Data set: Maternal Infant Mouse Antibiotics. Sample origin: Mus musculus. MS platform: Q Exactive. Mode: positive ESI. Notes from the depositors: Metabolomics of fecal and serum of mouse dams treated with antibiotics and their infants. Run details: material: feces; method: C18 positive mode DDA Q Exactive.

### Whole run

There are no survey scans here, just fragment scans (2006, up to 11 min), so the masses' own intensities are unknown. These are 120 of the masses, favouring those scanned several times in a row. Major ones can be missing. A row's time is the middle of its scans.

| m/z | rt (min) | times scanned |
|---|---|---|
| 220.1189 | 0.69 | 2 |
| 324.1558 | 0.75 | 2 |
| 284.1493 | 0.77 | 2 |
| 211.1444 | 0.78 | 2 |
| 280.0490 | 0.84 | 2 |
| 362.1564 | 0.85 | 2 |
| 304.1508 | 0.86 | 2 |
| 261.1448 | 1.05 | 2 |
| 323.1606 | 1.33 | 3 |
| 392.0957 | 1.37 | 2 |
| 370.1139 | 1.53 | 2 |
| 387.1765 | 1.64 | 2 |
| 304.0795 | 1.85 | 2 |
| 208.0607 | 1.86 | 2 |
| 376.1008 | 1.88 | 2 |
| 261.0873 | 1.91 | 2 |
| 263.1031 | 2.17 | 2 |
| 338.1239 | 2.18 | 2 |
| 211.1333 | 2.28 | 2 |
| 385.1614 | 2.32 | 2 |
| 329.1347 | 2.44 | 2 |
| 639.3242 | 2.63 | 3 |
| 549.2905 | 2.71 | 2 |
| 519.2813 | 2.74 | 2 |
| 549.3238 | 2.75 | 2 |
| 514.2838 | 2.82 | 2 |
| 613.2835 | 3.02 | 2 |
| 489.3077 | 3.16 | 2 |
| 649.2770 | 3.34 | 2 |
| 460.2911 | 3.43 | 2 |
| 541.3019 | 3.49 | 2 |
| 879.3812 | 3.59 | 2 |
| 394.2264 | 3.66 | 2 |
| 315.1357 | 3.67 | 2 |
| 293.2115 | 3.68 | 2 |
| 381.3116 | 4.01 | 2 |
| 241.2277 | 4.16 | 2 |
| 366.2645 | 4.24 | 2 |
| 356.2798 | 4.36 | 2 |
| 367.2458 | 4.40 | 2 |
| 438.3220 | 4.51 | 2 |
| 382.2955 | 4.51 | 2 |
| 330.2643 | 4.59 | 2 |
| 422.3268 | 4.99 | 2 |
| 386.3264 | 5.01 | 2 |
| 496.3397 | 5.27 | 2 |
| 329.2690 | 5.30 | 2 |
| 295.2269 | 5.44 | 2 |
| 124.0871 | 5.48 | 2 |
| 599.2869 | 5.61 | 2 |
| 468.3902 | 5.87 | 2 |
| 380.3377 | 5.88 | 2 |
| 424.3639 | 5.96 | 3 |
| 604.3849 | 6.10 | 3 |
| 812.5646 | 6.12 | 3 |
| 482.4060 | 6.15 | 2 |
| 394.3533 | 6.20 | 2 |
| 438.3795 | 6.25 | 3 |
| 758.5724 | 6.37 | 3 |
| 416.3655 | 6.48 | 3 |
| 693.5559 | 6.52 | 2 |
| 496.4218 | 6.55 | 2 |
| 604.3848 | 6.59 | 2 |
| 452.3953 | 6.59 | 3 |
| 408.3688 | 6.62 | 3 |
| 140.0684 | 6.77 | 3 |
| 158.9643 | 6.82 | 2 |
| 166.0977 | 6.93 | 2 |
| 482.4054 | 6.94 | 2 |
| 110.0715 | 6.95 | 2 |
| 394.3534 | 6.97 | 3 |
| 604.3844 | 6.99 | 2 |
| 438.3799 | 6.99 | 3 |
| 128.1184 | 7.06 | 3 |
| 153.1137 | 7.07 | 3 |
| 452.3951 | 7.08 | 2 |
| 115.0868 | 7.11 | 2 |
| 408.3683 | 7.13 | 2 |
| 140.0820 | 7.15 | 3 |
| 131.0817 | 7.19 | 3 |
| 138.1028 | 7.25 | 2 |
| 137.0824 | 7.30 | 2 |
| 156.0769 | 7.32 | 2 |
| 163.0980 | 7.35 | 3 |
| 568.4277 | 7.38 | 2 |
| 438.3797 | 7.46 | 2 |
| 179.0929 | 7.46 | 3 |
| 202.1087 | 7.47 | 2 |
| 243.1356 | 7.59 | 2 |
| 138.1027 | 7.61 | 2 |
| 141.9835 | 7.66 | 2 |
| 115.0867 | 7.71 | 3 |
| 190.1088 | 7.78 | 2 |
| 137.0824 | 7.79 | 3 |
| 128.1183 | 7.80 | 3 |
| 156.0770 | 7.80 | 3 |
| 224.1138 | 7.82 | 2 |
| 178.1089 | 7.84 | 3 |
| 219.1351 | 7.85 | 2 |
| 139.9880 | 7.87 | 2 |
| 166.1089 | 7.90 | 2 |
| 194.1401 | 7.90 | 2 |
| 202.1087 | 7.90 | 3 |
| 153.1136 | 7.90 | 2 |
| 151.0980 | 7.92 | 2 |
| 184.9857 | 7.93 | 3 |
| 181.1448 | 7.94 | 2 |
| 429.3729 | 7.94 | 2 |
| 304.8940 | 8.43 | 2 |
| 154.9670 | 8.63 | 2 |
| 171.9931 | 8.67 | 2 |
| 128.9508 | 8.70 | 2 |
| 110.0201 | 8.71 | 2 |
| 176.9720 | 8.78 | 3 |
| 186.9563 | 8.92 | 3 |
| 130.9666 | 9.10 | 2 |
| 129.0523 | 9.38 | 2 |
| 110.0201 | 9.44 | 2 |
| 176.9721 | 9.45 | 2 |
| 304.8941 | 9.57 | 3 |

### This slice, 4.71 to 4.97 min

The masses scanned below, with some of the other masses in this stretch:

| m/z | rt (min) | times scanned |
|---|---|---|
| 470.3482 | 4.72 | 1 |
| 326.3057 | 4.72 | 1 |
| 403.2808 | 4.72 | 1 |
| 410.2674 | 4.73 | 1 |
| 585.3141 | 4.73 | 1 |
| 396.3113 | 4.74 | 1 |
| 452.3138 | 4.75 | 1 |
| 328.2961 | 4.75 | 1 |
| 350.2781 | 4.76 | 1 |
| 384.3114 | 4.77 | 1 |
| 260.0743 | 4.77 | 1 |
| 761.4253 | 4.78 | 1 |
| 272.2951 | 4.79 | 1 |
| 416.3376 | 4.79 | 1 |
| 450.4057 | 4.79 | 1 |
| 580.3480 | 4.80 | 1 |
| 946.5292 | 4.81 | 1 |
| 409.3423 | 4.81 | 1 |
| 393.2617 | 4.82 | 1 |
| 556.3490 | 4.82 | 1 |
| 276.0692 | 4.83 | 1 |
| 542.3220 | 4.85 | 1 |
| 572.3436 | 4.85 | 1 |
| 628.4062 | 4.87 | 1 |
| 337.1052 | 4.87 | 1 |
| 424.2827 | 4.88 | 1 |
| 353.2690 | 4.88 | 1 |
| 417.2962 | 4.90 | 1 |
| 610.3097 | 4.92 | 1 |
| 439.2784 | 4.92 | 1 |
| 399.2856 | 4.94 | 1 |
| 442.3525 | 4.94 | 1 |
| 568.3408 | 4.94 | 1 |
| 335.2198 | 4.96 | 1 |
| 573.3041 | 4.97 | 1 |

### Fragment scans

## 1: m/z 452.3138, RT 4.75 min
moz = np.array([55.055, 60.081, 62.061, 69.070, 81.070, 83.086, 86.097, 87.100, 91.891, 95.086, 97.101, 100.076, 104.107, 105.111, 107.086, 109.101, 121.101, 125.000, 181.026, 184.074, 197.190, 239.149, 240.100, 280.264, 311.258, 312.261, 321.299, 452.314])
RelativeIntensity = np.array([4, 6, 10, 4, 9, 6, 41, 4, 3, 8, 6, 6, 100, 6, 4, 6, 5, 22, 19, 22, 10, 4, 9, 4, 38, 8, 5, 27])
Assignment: C22H47NO6P+; most likely C22H46NO6P as [M+H]+. No structure assigned. Confidence 0.93. Likely class: Glycerophospholipids.
Fragment ions:
60.081: C3H10N+
62.061: C2H8NO+
69.070: C5H9+
81.070: C6H9+
83.086: C6H11+
86.097: C5H12N+
95.086: C7H11+
97.101: C7H13+
100.076: C5H10NO+
104.107: C5H14NO+
109.101: C8H13+
121.101: C9H13+
125.000: C2H6O4P+
181.026: C5H10O5P+
184.074: C5H15NO4P+
197.190: C13H25O+
240.100: C8H19NO5P+
280.264: C18H34NO+
311.258: C19H35O3+
452.314: C22H47NO6P+ (precursor)

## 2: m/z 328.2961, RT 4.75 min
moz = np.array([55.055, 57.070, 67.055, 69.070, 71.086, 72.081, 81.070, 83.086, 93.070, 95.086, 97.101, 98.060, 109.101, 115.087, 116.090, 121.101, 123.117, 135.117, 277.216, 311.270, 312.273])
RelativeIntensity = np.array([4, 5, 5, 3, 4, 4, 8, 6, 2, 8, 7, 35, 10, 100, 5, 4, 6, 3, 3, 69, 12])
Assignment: Best ion formula, uncertain: C18H38N3O2+. Confidence 0.78.
Fragment ions:
55.055: C4H7+
57.070: C4H9+
67.055: C5H7+
81.070: C6H9+
83.086: C6H11+
95.086: C7H11+
97.101: C7H13+
98.060: C5H8NO+
109.101: C8H13+
115.087: C5H11N2O+
121.101: C9H13+
123.117: C9H15+
311.270: C18H35N2O2+ (NH3 lost)

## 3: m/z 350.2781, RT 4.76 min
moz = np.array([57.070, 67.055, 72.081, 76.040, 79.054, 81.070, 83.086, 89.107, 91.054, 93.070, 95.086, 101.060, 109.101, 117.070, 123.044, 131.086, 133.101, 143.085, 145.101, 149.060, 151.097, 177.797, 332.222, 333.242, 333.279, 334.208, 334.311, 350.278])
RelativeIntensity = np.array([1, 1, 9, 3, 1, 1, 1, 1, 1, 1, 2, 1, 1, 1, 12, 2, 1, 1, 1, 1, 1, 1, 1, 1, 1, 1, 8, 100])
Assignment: Best ion formula, uncertain: C18H37N3NaO2+. This ion alone may not settle the call. Confidence 0.76.
Fragment ions:
57.070: C4H9+
67.055: C5H7+
72.081: C4H10N+
76.040: C2H6NO2+
79.054: C6H7+
81.070: C6H9+
83.086: C6H11+
89.107: C4H13N2+
91.054: C7H7+
93.070: C7H9+
95.086: C7H11+
101.060: C5H9O2+
109.101: C8H13+
117.070: C9H9+
123.044: C7H7O2+
131.086: C10H11+
133.101: C10H13+
143.085: C11H11+
145.101: C11H13+
149.060: C9H9O2+
350.278: C18H37N3NaO2+ (precursor)

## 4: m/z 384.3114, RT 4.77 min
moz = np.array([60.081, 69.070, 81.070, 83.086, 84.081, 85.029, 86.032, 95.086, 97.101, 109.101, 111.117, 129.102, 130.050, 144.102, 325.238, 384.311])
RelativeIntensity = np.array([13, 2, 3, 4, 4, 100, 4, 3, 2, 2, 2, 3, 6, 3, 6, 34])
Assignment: [M+H]+ of CAR 15:1, C22H41NO4 (rule-based lipid annotation).
Fragment ions:
60.081: C3H10N+
85.029: C4H5O2+
130.050: C5H8NO3+
325.238: C19H33O4+ (C3H9N lost)
384.311: C22H42NO4+ (precursor)

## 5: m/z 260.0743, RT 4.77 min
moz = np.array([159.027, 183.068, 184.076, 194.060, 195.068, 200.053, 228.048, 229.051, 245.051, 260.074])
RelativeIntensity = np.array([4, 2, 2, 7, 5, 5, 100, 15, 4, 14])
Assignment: C14H14NO2S+; most likely C14H13NO2S as [M+H]+. No structure assigned. Confidence 0.82.
Fragment ions:
159.027: C10H7S+
194.060: C13H8NO+
200.053: C12H10NS+ (C2H4O2 lost)
228.048: C13H10NOS+ (CH4O lost)
260.074: C14H14NO2S+ (precursor)
Structure candidates for C14H13NO2S [M+H]+, most likely first:
COC(=O)C1=CSC(C)c2c1[nH]c1ccccc21 (0.12)
none of these (0.88)

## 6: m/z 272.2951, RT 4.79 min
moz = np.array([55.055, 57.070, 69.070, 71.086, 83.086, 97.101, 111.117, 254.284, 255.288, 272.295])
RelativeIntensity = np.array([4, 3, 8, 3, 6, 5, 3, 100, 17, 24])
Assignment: A weak lead: SPB 17:0;O, C17H37NO, [M+H]+. Confidence 0.79.
Fragment ions:
69.070: C5H9+
83.086: C6H11+
97.101: C7H13+
254.284: C17H36N+ (H2O lost)
272.295: C17H38NO+ (precursor)

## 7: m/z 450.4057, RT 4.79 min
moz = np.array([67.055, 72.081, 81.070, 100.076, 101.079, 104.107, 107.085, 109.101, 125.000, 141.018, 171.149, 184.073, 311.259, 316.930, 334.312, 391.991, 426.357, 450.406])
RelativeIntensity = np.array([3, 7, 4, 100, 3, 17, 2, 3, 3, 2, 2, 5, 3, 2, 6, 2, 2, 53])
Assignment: C27H52N3O2+; most likely C27H51N3O2 as [M+H]+. No structure assigned. Confidence 0.91. Likely class: Carboxylic acids and derivatives.
Fragment ions:
72.081: C4H10N+
81.070: C6H9+
100.076: C5H10NO+
104.107: C5H14NO+
334.312: C22H40NO+
450.406: C27H52N3O2+ (precursor)
Structure candidates for C27H51N3O2 [M+H]+, most likely first:
CCCCCC=CCC=CCCCCCCCC(=O)NCCCCNCCCNC(C)=O (in silico) (0.15)
none of these (0.85)

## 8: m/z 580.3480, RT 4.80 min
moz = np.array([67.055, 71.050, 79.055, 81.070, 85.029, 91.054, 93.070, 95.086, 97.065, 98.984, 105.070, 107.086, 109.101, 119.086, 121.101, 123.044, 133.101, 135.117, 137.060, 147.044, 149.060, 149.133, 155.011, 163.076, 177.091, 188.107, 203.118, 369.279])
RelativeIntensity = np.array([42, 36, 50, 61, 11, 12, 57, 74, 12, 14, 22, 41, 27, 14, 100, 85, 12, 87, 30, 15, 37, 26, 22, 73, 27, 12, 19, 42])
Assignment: C31H50NO9+; most likely C31H46O9 as [M+NH4]+. No structure assigned. Confidence 0.96.
Fragment ions:
67.055: C5H7+
71.050: C4H7O+
79.055: C6H7+
81.070: C6H9+
85.029: C4H5O2+
91.054: C7H7+
93.070: C7H9+
95.086: C7H11+
97.065: C6H9O+
105.070: C8H9+
107.086: C8H11+
109.101: C8H13+
119.086: C9H11+
121.101: C9H13+
123.044: C7H7O2+
133.101: C10H13+
135.117: C10H15+
137.060: C8H9O2+
147.044: C9H7O2+
149.060: C9H9O2+
149.133: C11H17+
163.076: C10H11O2+
177.091: C11H13O2+
188.107: C12H14NO+
369.279: C25H37O2+

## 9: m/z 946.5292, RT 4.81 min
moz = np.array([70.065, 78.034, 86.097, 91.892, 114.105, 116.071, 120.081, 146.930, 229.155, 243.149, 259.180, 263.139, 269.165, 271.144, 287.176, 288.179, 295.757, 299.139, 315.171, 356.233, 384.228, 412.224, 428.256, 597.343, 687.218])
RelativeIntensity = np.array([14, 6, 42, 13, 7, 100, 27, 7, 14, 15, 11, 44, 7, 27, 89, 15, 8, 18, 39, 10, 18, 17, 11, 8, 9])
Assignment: By mass alone: 120.081 C8H10N+, 116.071 C5H10NO2+, 86.097 C5H12N+, 78.034 C5H4N+, 70.065 C4H8N+.

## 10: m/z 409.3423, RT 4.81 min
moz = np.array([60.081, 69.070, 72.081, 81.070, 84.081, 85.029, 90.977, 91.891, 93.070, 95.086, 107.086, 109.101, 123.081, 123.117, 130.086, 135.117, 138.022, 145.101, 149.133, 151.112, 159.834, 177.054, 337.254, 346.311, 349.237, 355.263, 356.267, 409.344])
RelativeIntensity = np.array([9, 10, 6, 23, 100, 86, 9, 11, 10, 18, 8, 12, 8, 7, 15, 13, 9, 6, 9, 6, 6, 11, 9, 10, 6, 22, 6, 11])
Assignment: A weak lead: FA 18:2 amide of lysine, C24H44N2O3, [M+H]+. Confidence 0.58.
Fragment ions:
60.081: C3H10N+
69.070: C5H9+
72.081: C4H10N+
81.070: C6H9+
84.081: C5H10N+
85.029: C4H5O2+
93.070: C7H9+
95.086: C7H11+
107.086: C8H11+
109.101: C8H13+
123.081: C8H11O+
123.117: C9H15+
130.086: C6H12NO2+
135.117: C10H15+
145.101: C11H13+
149.133: C11H17+
151.112: C10H15O+
177.054: C10H9O3+
346.311: C23H40NO+ (CH5NO2 lost)
409.344: C24H45N2O3+ (precursor)

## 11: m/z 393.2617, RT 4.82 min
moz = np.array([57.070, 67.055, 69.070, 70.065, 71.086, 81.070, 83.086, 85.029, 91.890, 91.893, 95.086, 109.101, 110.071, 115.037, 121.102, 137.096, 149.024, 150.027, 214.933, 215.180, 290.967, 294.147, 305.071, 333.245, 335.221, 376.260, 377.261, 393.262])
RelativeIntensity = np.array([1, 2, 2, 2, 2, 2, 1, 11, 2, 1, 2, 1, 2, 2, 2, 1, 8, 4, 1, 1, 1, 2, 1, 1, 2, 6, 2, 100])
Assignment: By mass alone: 137.096 C9H13O+, 121.102 C9H13+, 110.071 C5H8N3+, 109.101 C8H13+, 95.086 C7H11+, 85.029 C4H5O2+, 83.086 C6H11+, 81.070 C6H9+, 71.086 C5H11+, 70.065 C4H8N+, 69.070 C5H9+, 67.055 C5H7+, 57.070 C4H9+.

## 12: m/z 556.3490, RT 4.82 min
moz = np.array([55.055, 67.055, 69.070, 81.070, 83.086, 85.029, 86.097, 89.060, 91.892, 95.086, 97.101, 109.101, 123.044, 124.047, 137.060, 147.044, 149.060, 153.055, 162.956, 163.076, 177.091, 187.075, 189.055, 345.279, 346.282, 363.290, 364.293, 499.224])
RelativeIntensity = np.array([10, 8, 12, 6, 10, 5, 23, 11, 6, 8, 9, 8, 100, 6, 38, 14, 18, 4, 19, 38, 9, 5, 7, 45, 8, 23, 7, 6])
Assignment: By mass alone: 137.060 C8H9O2+, 123.044 C7H7O2+, 109.101 C8H13+, 97.101 C7H13+, 95.086 C7H11+, 89.060 C4H9O2+, 86.097 C5H12N+, 85.029 C4H5O2+, 83.086 C6H11+, 81.070 C6H9+, 69.070 C5H9+, 67.055 C5H7+, 55.055 C4H7+.

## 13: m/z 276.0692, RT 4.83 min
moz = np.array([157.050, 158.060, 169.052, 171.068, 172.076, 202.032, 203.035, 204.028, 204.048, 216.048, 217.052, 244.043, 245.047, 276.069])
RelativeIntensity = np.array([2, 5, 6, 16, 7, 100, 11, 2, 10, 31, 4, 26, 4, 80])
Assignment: The ion is C14H14NO3S+. Confidence 0.99.
Fragment ions:
158.060: C10H8NO+
171.068: C11H9NO+•
172.076: C11H10NO+
202.032: C11H8NOS+ (C3H6O2 lost)
204.048: C11H10NOS+ (C3H4O2 lost)
216.048: C12H10NOS+ (C2H4O2 lost)
244.043: C13H10NO2S+ (CH4O lost)
276.069: C14H14NO3S+ (precursor)

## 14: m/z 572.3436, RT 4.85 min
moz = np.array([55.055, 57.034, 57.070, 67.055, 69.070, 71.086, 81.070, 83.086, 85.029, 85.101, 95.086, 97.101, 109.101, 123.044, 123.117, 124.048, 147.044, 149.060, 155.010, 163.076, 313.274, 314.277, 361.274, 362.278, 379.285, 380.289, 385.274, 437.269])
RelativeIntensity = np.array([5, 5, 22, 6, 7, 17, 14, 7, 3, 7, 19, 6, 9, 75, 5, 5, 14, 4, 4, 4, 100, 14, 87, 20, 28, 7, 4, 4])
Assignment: C29H50NO10+; most likely C29H46O10 as [M+NH4]+. No structure assigned. Confidence 0.90.
Fragment ions:
55.055: C4H7+
57.034: C3H5O+
57.070: C4H9+
67.055: C5H7+
69.070: C5H9+
71.086: C5H11+
81.070: C6H9+
83.086: C6H11+
85.101: C6H13+
95.086: C7H11+
97.101: C7H13+
109.101: C8H13+
123.044: C7H7O2+
123.117: C9H15+
147.044: C9H7O2+
149.060: C9H9O2+
313.274: C19H37O3+
361.274: C23H37O3+
379.285: C23H39O4+

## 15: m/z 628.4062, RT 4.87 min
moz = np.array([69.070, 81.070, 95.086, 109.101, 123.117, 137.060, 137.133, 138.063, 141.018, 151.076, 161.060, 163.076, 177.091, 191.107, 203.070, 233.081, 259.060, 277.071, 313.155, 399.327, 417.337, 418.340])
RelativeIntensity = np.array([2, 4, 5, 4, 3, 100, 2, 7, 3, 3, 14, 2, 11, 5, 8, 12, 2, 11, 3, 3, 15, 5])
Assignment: Best ion formula, uncertain: C33H58NO10+. Confidence 0.69.
Fragment ions:
81.070: C6H9+
95.086: C7H11+
109.101: C8H13+
137.060: C8H9O2+
161.060: C10H9O2+
177.091: C11H13O2+
191.107: C12H15O2+
203.070: C12H11O3+
233.081: C13H13O4+
277.071: C14H13O6+
417.337: C27H45O3+

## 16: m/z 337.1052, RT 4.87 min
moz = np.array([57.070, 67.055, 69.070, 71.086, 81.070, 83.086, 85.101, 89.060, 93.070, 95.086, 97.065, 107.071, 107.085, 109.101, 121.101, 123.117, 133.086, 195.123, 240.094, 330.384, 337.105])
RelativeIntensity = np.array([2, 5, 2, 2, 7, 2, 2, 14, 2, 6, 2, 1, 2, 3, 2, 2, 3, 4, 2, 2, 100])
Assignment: Best ion formula, uncertain: C18H18NaO5+. Confidence 0.51.
Fragment ions:
57.070: C4H9+
67.055: C5H7+
69.070: C5H9+
71.086: C5H11+
81.070: C6H9+
83.086: C6H11+
85.101: C6H13+
93.070: C7H9+
95.086: C7H11+
97.065: C6H9O+
107.071: C4H11O3+
107.085: C8H11+
109.101: C8H13+
121.101: C9H13+
337.105: C18H18NaO5+ (precursor)

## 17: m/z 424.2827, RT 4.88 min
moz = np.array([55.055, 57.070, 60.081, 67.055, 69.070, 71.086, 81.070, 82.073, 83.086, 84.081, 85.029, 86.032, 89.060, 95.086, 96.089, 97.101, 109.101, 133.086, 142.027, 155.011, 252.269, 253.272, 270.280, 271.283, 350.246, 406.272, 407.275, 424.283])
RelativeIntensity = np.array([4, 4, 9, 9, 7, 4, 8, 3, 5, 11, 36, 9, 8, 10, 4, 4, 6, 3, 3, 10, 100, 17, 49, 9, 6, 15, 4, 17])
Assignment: Probably CAR 15:0, C22H43NO4, as [M+K]+. This ion alone may not settle the call. Confidence 0.77.
Fragment ions:
57.070: C4H9+
60.081: C3H10N+
67.055: C5H7+
69.070: C5H9+
81.070: C6H9+
83.086: C6H11+
84.081: C5H10N+
85.029: C4H5O2+
95.086: C7H11+
109.101: C8H13+
155.011: C5H8KO3+
252.269: C17H34N+
270.280: C17H36NO+
350.246: C19H37KNO2+ (C3H6O2 lost)
406.272: C22H41KNO3+ (H2O lost)
424.283: C22H43KNO4+ (precursor)

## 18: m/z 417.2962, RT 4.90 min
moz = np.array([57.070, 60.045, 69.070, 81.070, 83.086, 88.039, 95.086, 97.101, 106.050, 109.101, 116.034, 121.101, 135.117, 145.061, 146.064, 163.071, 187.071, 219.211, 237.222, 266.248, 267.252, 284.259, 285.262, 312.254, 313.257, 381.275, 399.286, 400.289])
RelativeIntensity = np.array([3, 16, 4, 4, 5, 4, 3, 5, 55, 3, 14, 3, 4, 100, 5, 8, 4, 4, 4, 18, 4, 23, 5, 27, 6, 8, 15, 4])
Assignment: C21H41N2O6+; most likely C21H40N2O6 as [M+H]+. No structure assigned. Confidence 1.00.
Fragment ions:
60.045: C2H6NO+
83.086: C6H11+
88.039: C3H6NO2+
97.101: C7H13+
106.050: C3H8NO3+
116.034: C4H6NO3+
145.061: C5H9N2O3+
163.071: C5H11N2O4+
266.248: C17H32NO+
284.259: C17H34NO2+
312.254: C18H34NO3+
381.275: C21H37N2O4+ (2 H2O lost)
399.286: C21H39N2O5+ (H2O lost)
Structure candidates for C21H40N2O6 [M+H]+, most likely first:
CCCCCCCCCCCCCC(O)CC(=O)NCC(=O)NC(CO)C(=O)O (in silico) (0.15)
CC(C)CCCCCCCCCCC(O)CC(=O)NCC(=O)NC(CO)C(=O)O (in silico) (0.06)
none of these (0.79)

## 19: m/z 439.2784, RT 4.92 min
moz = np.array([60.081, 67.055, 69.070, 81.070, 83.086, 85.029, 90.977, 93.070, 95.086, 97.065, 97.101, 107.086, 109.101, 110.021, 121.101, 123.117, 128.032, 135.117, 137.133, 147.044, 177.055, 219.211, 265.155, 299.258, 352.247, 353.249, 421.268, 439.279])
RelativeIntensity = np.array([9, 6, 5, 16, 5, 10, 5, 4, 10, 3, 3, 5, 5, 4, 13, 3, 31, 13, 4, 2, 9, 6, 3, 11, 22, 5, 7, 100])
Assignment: Elutes with scan 18, and the two masses fit one molecule, C21H40N2O6, as [M+H]+ there and [M+Na]+ here. So this ion is probably C21H40N2NaO6+.
Fragment ions:
60.081: C3H10N+
67.055: C5H7+
69.070: C5H9+
81.070: C6H9+
83.086: C6H11+
85.029: C4H5O2+
93.070: C7H9+
95.086: C7H11+
97.065: C6H9O+
97.101: C7H13+
107.086: C8H11+
109.101: C8H13+
110.021: C3H5NNaO2+
121.101: C9H13+
123.117: C9H15+
128.032: C3H7NNaO3+
135.117: C10H15+
137.133: C10H17+
147.044: C9H7O2+
177.055: C10H9O3+
219.211: C16H27+
299.258: C18H35O3+
352.247: C18H35NNaO4+ (C3H5NO2 lost)
421.268: C21H38N2NaO5+ (H2O lost)
439.279: C21H40N2NaO6+ (precursor)

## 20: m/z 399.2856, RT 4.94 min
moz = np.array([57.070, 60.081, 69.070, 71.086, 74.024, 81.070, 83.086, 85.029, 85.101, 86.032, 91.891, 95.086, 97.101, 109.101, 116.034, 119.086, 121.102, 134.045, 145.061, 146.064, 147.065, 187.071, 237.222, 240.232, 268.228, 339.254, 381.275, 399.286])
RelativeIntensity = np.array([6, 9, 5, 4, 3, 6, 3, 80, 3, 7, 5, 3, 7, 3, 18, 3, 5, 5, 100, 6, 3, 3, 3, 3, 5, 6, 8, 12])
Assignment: Appears at about the same time as scan 18, and the two masses fit one molecule, C21H40N2O6, as [M+H]+ there and [M+H-H2O]+ here. The ion is then C21H39N2O5+.
Fragment ions:
57.070: C4H9+
60.081: C3H10N+
69.070: C5H9+
71.086: C5H11+
81.070: C6H9+
85.029: C4H5O2+
97.101: C7H13+
116.034: C4H6NO3+
121.102: C9H13+
134.045: C4H8NO4+
145.061: C5H9N2O3+
268.228: C16H30NO2+
339.254: C20H35O4+ (CH4N2O lost)
381.275: C21H37N2O4+ (H2O lost)
399.286: C21H39N2O5+ (precursor)

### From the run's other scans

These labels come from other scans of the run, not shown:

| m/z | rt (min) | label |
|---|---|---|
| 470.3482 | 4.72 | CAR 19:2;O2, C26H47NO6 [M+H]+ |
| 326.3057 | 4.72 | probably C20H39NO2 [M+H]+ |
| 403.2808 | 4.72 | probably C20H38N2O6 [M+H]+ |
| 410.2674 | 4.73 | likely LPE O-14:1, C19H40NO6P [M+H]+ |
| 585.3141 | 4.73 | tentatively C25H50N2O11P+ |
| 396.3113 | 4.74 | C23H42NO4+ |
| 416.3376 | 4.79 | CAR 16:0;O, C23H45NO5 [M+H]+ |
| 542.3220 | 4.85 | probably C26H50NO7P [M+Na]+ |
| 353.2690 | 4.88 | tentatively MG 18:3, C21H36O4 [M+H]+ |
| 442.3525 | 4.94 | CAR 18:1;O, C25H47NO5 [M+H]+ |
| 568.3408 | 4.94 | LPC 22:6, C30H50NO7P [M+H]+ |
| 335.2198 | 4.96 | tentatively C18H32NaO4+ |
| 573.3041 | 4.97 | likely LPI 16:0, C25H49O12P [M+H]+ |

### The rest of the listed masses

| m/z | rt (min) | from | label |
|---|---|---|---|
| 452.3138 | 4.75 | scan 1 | probably C22H46NO6P [M+H]+ |
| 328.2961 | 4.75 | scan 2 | tentatively C18H38N3O2+ |
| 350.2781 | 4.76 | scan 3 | tentatively C18H37N3NaO2+ |
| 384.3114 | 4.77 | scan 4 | CAR 15:1, C22H41NO4 [M+H]+ |
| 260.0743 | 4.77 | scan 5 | probably C14H13NO2S [M+H]+ |
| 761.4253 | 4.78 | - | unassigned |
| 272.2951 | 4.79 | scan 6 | tentatively SPB 17:0;O, C17H37NO [M+H]+ |
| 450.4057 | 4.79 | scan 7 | probably C27H51N3O2 [M+H]+ |
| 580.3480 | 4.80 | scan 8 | probably C31H46O9 [M+NH4]+ |
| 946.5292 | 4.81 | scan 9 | unassigned |
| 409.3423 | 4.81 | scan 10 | tentatively FA 18:2 amide of lysine, C24H44N2O3 [M+H]+ |
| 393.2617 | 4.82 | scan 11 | unassigned |
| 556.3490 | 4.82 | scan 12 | unassigned |
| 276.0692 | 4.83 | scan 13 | C14H14NO3S+ |
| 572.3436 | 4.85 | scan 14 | probably C29H46O10 [M+NH4]+ |
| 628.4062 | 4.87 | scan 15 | tentatively C33H58NO10+ |
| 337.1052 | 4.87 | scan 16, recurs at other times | tentatively C18H18NaO5+ (perhaps background, or a peak's tail) |
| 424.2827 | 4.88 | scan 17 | likely CAR 15:0, C22H43NO4 [M+K]+ |
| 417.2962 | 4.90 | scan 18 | probably C21H40N2O6 [M+H]+ |
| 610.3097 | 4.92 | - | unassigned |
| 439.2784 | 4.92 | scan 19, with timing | probably [M+Na]+ of the molecule that gives 417.2962 (C21H40N2O6) |
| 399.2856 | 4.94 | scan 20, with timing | probably [M+H-H2O]+ of the molecule that gives 417.2962 (C21H40N2O6) |

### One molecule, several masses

- At 4.90 min, 3 masses probably come from one molecule, C21H40N2O6: 417.2962 [M+H]+, 439.2784 [M+Na]+ and 399.2856 [M+H-H2O]+.